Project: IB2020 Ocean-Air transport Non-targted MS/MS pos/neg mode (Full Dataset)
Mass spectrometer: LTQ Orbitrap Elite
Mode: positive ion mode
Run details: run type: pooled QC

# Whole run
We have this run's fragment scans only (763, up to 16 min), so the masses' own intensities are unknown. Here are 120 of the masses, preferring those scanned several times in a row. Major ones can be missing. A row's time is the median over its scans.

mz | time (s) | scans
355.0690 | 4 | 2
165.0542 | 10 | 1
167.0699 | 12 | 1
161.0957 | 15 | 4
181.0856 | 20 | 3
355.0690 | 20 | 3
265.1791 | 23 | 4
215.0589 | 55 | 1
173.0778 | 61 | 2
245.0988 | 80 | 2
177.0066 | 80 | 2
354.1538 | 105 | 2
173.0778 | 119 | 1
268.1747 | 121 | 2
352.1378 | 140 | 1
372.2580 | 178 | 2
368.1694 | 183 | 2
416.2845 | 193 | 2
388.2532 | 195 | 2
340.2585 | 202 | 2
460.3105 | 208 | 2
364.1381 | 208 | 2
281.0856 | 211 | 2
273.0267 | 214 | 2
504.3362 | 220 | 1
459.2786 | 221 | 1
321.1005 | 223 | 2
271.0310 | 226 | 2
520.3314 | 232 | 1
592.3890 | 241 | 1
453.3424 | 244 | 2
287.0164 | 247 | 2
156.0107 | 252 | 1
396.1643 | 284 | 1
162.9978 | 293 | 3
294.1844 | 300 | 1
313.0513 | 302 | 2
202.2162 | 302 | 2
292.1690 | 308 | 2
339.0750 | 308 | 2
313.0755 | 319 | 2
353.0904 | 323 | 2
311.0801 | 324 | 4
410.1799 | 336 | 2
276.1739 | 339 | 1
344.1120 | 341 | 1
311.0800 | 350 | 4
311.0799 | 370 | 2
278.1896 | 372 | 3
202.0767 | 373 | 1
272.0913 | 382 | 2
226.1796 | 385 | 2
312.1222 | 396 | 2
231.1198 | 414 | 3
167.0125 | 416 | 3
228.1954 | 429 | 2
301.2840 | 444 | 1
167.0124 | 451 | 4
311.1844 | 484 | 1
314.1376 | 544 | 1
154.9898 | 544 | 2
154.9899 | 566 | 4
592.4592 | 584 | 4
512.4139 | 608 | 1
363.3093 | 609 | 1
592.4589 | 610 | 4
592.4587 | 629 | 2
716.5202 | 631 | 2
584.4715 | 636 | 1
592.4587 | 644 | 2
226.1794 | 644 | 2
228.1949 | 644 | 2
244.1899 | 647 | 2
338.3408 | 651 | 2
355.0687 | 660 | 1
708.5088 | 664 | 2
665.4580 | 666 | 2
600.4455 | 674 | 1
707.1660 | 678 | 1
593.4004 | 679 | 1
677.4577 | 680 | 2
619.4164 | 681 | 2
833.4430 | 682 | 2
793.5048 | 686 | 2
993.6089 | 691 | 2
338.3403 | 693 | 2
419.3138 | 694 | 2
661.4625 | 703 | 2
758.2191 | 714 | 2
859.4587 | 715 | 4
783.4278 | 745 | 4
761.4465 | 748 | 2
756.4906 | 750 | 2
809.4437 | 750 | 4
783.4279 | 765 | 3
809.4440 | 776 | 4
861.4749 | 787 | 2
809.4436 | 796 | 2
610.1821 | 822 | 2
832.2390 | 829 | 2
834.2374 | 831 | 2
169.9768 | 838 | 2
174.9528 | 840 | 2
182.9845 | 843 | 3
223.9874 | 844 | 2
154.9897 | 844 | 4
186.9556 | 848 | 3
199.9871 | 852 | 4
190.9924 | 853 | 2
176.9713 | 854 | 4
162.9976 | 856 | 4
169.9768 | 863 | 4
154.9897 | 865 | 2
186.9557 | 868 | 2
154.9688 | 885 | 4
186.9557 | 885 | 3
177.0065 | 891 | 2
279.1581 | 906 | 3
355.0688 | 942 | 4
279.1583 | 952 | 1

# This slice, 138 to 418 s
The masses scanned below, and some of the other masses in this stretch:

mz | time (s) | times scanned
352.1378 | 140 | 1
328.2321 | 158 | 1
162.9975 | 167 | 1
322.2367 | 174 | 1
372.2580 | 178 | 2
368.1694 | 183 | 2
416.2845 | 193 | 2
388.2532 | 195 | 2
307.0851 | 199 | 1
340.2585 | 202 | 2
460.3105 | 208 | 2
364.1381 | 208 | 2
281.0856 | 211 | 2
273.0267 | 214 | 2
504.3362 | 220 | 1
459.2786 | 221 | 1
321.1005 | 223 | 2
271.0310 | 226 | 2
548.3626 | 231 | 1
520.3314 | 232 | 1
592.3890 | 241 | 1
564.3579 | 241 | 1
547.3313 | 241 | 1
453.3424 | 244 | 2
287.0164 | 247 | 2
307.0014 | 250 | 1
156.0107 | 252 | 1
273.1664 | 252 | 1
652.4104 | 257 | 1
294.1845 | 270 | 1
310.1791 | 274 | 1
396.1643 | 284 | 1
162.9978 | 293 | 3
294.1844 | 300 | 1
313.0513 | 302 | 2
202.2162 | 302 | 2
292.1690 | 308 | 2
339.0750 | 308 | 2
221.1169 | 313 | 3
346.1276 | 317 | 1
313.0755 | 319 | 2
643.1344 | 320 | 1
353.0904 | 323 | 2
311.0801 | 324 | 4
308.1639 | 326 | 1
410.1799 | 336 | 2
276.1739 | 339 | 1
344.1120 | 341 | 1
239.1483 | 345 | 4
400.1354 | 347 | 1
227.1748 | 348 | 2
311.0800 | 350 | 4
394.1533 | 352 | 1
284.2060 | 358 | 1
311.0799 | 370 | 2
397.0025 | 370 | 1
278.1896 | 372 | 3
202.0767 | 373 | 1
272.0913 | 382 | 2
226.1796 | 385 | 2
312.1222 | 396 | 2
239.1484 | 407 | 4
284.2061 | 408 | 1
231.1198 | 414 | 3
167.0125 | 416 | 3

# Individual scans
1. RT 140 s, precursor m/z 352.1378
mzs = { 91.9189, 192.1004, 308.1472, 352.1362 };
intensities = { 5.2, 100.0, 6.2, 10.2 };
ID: Candidate ion formulas, none certain: C17H22NO7+ 0.72. Under C17H22NO7+: fragment formulas: 308.1472 C16H22NO5+, 192.1004 C11H14NO2+.

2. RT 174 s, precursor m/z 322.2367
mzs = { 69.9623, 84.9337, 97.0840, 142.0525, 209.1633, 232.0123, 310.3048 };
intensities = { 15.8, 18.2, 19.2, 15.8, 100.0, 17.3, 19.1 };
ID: Best ion formula, uncertain: C19H32NO3+.

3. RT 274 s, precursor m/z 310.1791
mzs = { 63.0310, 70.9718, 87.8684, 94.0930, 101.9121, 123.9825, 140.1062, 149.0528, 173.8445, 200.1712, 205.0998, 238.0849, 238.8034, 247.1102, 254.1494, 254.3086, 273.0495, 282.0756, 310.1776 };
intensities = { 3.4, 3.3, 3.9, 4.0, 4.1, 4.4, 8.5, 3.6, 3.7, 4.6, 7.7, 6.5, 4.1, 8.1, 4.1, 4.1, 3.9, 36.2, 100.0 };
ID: Best ion formula, uncertain: C20H24NO2+. This scan alone may not settle the call.

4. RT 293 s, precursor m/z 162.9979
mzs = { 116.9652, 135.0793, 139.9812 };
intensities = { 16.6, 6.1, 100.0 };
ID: Likely inorganic or metal-containing ion.

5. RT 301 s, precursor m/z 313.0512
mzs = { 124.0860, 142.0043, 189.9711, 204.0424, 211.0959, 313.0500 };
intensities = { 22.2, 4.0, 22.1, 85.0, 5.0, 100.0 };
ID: [M+H]+ of C12H13ClN4O2S; best candidate, uncertain: Cc1cc(C)nc(NS(=O)(=O)c2ccc(N)c(Cl)c2)n1. Class: Benzene and substituted derivatives.
Assigned peaks: 124.0860 C6H10N3+ | 142.0043 C6H5ClNO+ | 189.9711 C6H5ClNO2S+ | 204.0424 C11H9ClN2+• | 211.0959 C12H11N4+ | 313.0500 precursor
Chance of each structure for C12H13ClN4O2S [M+H]+: Cc1cc(C)nc(NS(=O)(=O)c2ccc(N)c(Cl)c2)n1 0.54 | Cc1cc(C)nc(NS(=O)(=O)c2ccc(N)cc2Cl)n1 0.16 | Cc1cc(C)nc(NS(=O)(=O)c2ccc(NCl)cc2)n1 0.04 | not listed 0.26

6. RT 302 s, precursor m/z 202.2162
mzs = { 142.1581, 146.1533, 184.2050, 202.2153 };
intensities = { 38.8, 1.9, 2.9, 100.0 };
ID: Ion C12H28NO+, likely [M+H]+ of C12H27NO; structure open.
Assigned peaks: 142.1581 C9H20N+ | 146.1533 C8H20NO+ | 184.2050 C12H26N+ | 202.2153 precursor

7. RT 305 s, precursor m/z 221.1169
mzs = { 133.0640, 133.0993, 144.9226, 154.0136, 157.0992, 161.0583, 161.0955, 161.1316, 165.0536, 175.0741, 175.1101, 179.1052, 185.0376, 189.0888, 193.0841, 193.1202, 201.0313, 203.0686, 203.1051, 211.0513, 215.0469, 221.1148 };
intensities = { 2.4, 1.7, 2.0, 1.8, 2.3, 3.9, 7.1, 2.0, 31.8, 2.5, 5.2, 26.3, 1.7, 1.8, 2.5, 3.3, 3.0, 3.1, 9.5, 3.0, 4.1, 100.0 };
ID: Ion C13H17O3+, likely [M+H]+ of C13H16O3; structure open.
Assigned peaks: 133.0640 C9H9O+ | 133.0993 C10H13+ | 157.0992 C12H13+ | 161.0583 C10H9O2+ | 161.0955 C11H13O+ | 165.0536 C9H9O3+ | 175.0741 C11H11O2+ | 175.1101 C12H15O+ | 179.1052 C11H15O2+ | 189.0888 C12H13O2+ | 193.0841 C11H13O3+ | 193.1202 C12H17O2+ | 203.1051 C13H15O2+ | 221.1148 precursor

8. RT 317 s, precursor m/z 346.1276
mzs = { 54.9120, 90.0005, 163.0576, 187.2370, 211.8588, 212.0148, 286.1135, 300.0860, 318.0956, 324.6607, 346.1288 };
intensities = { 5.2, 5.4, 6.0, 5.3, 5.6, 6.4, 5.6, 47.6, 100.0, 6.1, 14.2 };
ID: Candidate ion formulas, none certain: C19H24NOS2+ 0.13. Losses from the precursor: C2H4 to 318.0956.

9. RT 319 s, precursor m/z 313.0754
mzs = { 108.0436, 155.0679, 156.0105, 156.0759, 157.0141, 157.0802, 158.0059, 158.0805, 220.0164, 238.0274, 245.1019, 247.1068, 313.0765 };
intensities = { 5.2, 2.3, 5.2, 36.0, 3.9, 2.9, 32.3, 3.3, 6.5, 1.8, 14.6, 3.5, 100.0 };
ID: Candidate ion formulas, none certain: C12H14FN4O3S+ 0.23. Small ions: 158.0805 C7H12NO3+, 156.0759 C6H10N3O2+, 108.0436 C6H6NO+.

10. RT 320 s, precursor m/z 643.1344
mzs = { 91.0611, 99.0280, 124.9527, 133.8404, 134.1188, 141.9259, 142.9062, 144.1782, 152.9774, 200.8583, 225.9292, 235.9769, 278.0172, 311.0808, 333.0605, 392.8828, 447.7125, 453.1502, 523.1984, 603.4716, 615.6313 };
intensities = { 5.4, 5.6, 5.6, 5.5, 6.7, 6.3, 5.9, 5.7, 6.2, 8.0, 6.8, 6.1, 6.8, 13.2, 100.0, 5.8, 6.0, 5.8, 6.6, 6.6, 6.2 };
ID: [2M+Na]+ of C12H14N4O4S, probably Sulfadimethoxine, COc1cc(NS(=O)(=O)c2ccc(N)cc2)nc(OC)n1. Class: Benzene and substituted derivatives. Another ion of the same compound would help confirm this.
Assigned peaks: 124.9527 CHO5S+ | 523.1984 C22H28N8NaO6+

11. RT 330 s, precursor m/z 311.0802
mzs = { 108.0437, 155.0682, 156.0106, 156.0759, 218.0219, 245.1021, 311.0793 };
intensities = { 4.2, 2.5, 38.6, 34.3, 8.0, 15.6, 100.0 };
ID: Elutes with scan 10, and together they fit one molecule, C12H14N4O4S, as [2M+Na]+ there and [M+H]+ here. [M+H]+, C12H14N4O4S, COc1cc(NS(=O)(=O)c2ccc(N)cc2)nc(OC)n1, Sulfadimethoxine [level 2] Isomers are not excluded. Belongs to Benzenoids > Benzene and substituted derivatives.
Assigned peaks: 108.0437 C6H6NO+ | 155.0682 C8H11O3+ | 156.0106 C6H6NO2S+ | 156.0759 C6H10N3O2+ | 218.0219 C6H8N3O4S+ | 245.1021 C12H13N4O2+ | 311.0793 precursor

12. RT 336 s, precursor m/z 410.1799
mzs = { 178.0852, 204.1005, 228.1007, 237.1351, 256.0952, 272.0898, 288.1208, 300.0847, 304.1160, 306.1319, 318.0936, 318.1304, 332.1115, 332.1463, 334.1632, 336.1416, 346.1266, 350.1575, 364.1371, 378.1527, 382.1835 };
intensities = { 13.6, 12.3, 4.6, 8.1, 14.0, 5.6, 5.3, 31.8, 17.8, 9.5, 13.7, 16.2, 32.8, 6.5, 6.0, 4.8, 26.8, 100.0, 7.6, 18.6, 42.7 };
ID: Ion C20H28NO8+, likely [M+H]+ of C20H27NO8; structure open.
Assigned peaks: 178.0852 C10H12NO2+ | 204.1005 C12H14NO2+ | 228.1007 C14H14NO2+ | 288.1208 C16H18NO4+ | 304.1160 C16H18NO5+ | 306.1319 C16H20NO5+ | 318.1304 C17H20NO5+ | 332.1463 C18H22NO5+ | 334.1632 C18H24NO5+ | 336.1416 C17H22NO6+ | 346.1266 C18H20NO6+ | 350.1575 C18H24NO6+ | 364.1371 C18H22NO7+ | 378.1527 C19H24NO7+ | 382.1835 C19H28NO7+

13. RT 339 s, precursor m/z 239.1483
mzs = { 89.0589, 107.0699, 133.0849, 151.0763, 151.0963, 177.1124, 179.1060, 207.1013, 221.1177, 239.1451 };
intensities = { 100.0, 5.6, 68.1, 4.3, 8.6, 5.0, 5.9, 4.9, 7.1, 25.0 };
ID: Tentatively pentaethylene glycol, OCCOCCOCCOCCOCCO or a related isomer (C10H22O6, [M+H]+). This scan alone may not settle the call.
Assigned peaks: 89.0589 C4H9O2+ | 107.0699 C4H11O3+ | 133.0849 C6H13O3+ | 151.0963 C6H15O4+ | 239.1451 precursor
Chance of each structure for C10H22O6 [M+H]+: pentaethylene glycol, OCCOCCOCCOCCOCCO 0.46 | not listed 0.54

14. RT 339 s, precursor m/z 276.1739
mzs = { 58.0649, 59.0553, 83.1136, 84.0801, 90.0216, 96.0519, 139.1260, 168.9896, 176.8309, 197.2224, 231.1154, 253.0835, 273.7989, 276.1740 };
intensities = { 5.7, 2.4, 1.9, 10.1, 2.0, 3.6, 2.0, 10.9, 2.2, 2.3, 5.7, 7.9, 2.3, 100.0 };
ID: Best ion formula, uncertain: C20H22N+.

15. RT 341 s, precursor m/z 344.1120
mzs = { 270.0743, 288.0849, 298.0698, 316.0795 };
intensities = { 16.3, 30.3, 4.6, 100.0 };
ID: Best ion formula, uncertain: C18H18NO6+.
Assigned peaks: 270.0743 C15H12NO4+ | 288.0849 C15H14NO5+ | 316.0795 C16H14NO6+

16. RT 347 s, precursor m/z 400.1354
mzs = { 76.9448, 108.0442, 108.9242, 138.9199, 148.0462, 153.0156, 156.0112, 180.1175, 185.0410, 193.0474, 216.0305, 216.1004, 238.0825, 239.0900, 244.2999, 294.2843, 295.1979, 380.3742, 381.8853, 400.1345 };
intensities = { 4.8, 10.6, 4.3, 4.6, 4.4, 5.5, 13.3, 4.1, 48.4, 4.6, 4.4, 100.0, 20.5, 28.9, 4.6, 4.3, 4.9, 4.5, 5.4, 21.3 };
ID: Ion C19H23NNaO7+, likely [M+Na]+ of C19H23NO7; structure open.
Assigned peaks: 108.0442 C6H6NO+ | 153.0156 C5H6NaO4+ | 185.0410 C6H10NaO5+ | 193.0474 C10H9O4+ | 216.1004 C13H14NO2+ | 238.0825 C13H13NNaO2+ | 239.0900 C12H15O5+ | 400.1345 precursor

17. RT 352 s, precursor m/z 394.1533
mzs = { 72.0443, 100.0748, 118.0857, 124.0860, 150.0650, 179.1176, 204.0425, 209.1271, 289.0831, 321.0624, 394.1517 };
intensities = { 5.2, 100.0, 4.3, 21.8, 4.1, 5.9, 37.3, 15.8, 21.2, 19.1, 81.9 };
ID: Candidate ion formulas, none certain: C25H20N3O2+ 0.29. Small ions: 124.0860 C6H10N3+, 100.0748 C5H10NO+, 72.0443 C3H6NO+.

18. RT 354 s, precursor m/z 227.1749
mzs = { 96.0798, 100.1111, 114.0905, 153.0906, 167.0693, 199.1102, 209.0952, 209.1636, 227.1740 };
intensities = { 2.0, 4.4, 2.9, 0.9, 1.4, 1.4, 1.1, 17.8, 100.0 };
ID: Ion C12H23N2O2+, likely [M+H]+ of C12H22N2O2; structure open.
Assigned peaks: 96.0798 C6H10N+ | 100.1111 C6H14N+ | 114.0905 C6H12NO+ | 153.0906 C9H13O2+ | 209.1636 C12H21N2O+ | 227.1740 precursor
Chance of each structure for C12H22N2O2 [M+H]+: 1,8-diazacyclotetradeca-7,14-diene-7,14-diol, OC1=NCCCCCC(O)=NCCCCC1 0.11 | 1,8-diazacyclotetradecane-2,7-dione, O=C1CCCCC(=O)NCCCCCCN1 0.05 | not listed 0.84

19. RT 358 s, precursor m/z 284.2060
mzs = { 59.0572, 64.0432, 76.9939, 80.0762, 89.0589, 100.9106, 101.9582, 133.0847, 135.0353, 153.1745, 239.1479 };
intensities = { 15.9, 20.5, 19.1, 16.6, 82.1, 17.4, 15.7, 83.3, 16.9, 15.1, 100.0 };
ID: Ion C12H30NO6+, likely [M+NH4]+ of C12H26O6; structure open. Class: Organooxygen compounds. This scan alone may not settle the call.
Assigned peaks: 89.0589 C4H9O2+ | 133.0847 C6H13O3+ | 239.1479 C10H23O6+
Chance of each structure for C12H26O6 [M+NH4]+: 3,6,9,12,15-Pentaoxaheptadecan-1-ol, CCOCCOCCOCCOCCOCCO 0.49 | not listed 0.51

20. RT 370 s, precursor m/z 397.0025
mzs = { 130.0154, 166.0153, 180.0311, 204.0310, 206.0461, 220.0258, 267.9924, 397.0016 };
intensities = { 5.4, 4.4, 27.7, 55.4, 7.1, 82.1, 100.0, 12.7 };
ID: Ion C14H11Cl2N6O2S+, likely [M+H]+ of C14H10Cl2N6O2S; structure open. Class: Benzene and substituted derivatives.
Assigned peaks: 130.0154 C4H5ClN3+ | 166.0153 C7H5ClN3+ | 180.0311 C8H7ClN3+ | 206.0461 C10H9ClN3+ | 220.0258 C10H7ClN3O+ | 267.9924 C10H7ClN3O2S+ | 397.0016 precursor

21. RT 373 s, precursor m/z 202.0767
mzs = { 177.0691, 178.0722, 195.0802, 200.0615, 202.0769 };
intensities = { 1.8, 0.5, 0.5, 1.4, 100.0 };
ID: Likely calcium adduct ion: CaC10H14N2+.

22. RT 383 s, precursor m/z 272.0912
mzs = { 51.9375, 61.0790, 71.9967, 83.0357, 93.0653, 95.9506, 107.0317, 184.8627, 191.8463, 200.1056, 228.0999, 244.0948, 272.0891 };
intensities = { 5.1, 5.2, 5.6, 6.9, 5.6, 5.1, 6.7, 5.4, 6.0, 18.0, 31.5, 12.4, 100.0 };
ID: Best ion formula, uncertain: C15H14NO4+.
Assigned peaks: 200.1056 C13H14NO+ | 228.0999 C14H14NO2+ | 244.0948 C14H14NO3+ | 272.0891 precursor
Chance of each structure for C15H13NO4 [M+H]+: 4-(1,3-dioxo-4,5,6,7-tetrahydroisoindol-2-yl)benzoic acid, O=C(O)c1ccc(N2C(=O)C3=C(CCCC3)C2=O)cc1 0.29 | not listed 0.71

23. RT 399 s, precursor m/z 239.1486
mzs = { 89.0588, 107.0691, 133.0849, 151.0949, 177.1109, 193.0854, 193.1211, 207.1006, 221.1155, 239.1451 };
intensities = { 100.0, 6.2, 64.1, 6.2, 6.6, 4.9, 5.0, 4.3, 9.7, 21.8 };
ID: [M+H]+ of C10H22O6; best candidate, uncertain: pentaethylene glycol, OCCOCCOCCOCCOCCO.
Assigned peaks: 89.0588 C4H9O2+ | 107.0691 C4H11O3+ | 133.0849 C6H13O3+ | 151.0949 C6H15O4+ | 177.1109 C8H17O4+ | 239.1451 precursor
Chance of each structure for C10H22O6 [M+H]+: pentaethylene glycol, OCCOCCOCCOCCOCCO 0.60 | not listed 0.40

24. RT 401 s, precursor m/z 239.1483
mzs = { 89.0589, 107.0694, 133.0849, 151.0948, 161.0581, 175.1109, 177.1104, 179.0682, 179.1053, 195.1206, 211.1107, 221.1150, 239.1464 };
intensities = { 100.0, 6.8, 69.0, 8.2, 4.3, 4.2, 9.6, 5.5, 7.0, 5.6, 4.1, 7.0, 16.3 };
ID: [M+H]+ of C10H22O6; best candidate, uncertain: pentaethylene glycol, OCCOCCOCCOCCOCCO. Class: Organooxygen compounds.
Assigned peaks: 89.0589 C4H9O2+ | 107.0694 C4H11O3+ | 133.0849 C6H13O3+ | 151.0948 C6H15O4+ | 177.1104 C8H17O4+ | 195.1206 C8H19O5+ | 239.1464 precursor
Chance of each structure for C10H22O6 [M+H]+: pentaethylene glycol, OCCOCCOCCOCCOCCO 0.60 | not listed 0.40

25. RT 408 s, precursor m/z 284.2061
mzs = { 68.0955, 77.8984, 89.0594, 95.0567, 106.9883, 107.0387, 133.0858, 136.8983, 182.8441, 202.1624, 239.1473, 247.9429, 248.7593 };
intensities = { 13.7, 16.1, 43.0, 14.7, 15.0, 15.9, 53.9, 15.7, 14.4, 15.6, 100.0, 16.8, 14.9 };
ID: Ion C12H30NO6+, likely [M+NH4]+ of C12H26O6; structure open. Class: Organooxygen compounds. This scan alone may not settle the call.
Assigned peaks: 89.0594 C4H9O2+ | 133.0858 C6H13O3+ | 239.1473 C10H23O6+
Chance of each structure for C12H26O6 [M+NH4]+: 3,6,9,12,15-Pentaoxaheptadecan-1-ol, CCOCCOCCOCCOCCOCCO 0.49 | not listed 0.51

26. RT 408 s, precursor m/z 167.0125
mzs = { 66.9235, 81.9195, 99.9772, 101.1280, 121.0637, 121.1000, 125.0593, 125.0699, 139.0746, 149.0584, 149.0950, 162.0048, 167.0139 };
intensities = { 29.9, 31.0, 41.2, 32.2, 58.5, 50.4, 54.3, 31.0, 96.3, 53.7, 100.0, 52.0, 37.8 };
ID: Likely inorganic or metal-containing ion. This scan alone may not settle the call.

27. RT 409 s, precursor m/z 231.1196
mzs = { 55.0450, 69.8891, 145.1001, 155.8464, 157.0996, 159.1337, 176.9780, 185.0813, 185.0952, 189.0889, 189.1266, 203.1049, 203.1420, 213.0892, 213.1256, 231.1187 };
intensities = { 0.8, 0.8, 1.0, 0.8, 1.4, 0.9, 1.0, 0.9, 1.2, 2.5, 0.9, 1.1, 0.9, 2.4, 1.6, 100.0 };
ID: Ion formula C9H20NaO5+; adduct and structure open. Another ion of the same compound would help confirm this.

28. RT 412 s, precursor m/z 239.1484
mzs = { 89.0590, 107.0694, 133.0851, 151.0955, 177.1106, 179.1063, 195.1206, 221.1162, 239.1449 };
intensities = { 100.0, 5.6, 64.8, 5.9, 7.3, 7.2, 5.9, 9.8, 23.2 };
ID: [M+H]+ of C10H22O6; best candidate, uncertain: pentaethylene glycol, OCCOCCOCCOCCOCCO. Class: Organooxygen compounds.
Assigned peaks: 89.0590 C4H9O2+ | 107.0694 C4H11O3+ | 133.0851 C6H13O3+ | 151.0955 C6H15O4+ | 177.1106 C8H17O4+ | 195.1206 C8H19O5+ | 239.1449 precursor
Chance of each structure for C10H22O6 [M+H]+: pentaethylene glycol, OCCOCCOCCOCCOCCO 0.61 | not listed 0.39

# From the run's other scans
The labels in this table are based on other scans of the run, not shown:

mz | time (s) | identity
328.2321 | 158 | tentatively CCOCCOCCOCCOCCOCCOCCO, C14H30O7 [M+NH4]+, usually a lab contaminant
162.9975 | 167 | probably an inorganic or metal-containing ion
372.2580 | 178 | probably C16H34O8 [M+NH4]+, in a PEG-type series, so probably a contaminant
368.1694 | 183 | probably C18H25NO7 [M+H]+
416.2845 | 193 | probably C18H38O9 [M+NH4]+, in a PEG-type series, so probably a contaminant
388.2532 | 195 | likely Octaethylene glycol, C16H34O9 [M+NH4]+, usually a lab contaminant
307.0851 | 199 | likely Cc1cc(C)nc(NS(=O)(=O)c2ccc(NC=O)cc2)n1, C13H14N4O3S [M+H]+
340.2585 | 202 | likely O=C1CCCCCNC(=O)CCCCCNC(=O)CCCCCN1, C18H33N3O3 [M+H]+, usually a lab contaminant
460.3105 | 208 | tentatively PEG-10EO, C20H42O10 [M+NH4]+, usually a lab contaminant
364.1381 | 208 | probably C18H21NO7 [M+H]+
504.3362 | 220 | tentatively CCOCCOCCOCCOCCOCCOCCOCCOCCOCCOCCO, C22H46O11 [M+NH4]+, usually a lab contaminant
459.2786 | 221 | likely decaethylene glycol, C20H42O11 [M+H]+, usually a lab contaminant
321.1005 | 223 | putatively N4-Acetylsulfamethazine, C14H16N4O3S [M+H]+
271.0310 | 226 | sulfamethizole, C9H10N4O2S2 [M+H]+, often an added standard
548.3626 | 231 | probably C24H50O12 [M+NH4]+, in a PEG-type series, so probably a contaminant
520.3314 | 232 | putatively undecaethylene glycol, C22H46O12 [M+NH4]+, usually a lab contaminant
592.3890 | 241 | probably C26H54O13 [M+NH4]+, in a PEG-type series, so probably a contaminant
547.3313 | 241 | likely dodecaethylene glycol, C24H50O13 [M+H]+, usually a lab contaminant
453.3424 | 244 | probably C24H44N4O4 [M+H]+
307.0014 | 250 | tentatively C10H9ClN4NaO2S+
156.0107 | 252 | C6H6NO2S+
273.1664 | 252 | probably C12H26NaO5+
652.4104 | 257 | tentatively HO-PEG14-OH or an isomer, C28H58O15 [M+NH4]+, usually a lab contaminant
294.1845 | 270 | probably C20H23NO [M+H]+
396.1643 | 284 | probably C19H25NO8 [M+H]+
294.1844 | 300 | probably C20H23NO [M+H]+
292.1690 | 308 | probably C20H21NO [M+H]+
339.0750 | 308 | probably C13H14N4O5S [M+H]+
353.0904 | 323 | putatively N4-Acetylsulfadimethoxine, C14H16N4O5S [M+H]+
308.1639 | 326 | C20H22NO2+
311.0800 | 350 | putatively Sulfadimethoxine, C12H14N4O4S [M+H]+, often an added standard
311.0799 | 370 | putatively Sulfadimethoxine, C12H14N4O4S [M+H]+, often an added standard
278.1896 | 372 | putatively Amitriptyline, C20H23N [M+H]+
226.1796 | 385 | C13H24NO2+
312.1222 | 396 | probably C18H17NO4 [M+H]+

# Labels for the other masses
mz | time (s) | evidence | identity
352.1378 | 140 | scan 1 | unlabelled
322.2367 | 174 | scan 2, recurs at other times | tentatively C19H32NO3+ (perhaps background, or a peak's tail)
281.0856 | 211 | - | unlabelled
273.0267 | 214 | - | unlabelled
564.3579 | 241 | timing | probably [M+NH4]+ of the molecule that gives 547.3313 (likely dodecaethylene glycol), usually a lab contaminant
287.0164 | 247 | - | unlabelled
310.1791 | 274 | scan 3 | tentatively C20H24NO2+
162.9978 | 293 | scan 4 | probably an inorganic or metal-containing ion
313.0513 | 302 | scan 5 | tentatively Cc1cc(C)nc(NS(=O)(=O)c2ccc(N)c(Cl)c2)n1, C12H13ClN4O2S [M+H]+, often an added standard
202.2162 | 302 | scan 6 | probably C12H27NO [M+H]+
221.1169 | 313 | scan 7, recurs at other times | probably C13H16O3 [M+H]+ (perhaps background, or a peak's tail)
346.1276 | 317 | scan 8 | unlabelled
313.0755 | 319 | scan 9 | unlabelled
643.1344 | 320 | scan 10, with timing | probably [2M+Na]+ of the molecule that gives 311.0801 (putatively Sulfadimethoxine), often an added standard
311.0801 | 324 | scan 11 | putatively Sulfadimethoxine, C12H14N4O4S [M+H]+, often an added standard
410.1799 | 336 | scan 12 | probably C20H27NO8 [M+H]+
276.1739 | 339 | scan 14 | tentatively C20H22N+
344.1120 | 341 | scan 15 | tentatively C18H18NO6+
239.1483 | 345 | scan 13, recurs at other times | tentatively pentaethylene glycol or an isomer, C10H22O6 [M+H]+, usually a lab contaminant (perhaps background, or a peak's tail)
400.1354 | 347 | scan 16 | probably C19H23NO7 [M+Na]+
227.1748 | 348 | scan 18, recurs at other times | probably C12H22N2O2 [M+H]+ (perhaps background, or a peak's tail)
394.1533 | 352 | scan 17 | unlabelled
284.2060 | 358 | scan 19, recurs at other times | probably C12H26O6 [M+NH4]+ (perhaps background, or a peak's tail)
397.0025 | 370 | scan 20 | probably C14H10Cl2N6O2S [M+H]+
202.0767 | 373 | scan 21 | probably a calcium adduct ion
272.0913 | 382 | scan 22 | tentatively C15H14NO4+
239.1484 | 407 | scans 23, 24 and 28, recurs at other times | tentatively pentaethylene glycol, C10H22O6 [M+H]+, usually a lab contaminant (perhaps background, or a peak's tail)
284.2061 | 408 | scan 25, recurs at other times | probably C12H26O6 [M+NH4]+ (perhaps background, or a peak's tail)
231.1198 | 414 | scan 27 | probably C9H20NaO5+
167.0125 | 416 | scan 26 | probably an inorganic or metal-containing ion

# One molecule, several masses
- At 241 s, 2 masses probably come from one molecule, likely dodecaethylene glycol (C24H50O13), usually a lab contaminant: 547.3313 [M+H]+ and 564.3579 [M+NH4]+.
- At 324 s, 2 masses probably come from one molecule, putatively Sulfadimethoxine (C12H14N4O4S), often an added standard: 311.0801 [M+H]+ and 643.1344 [2M+Na]+.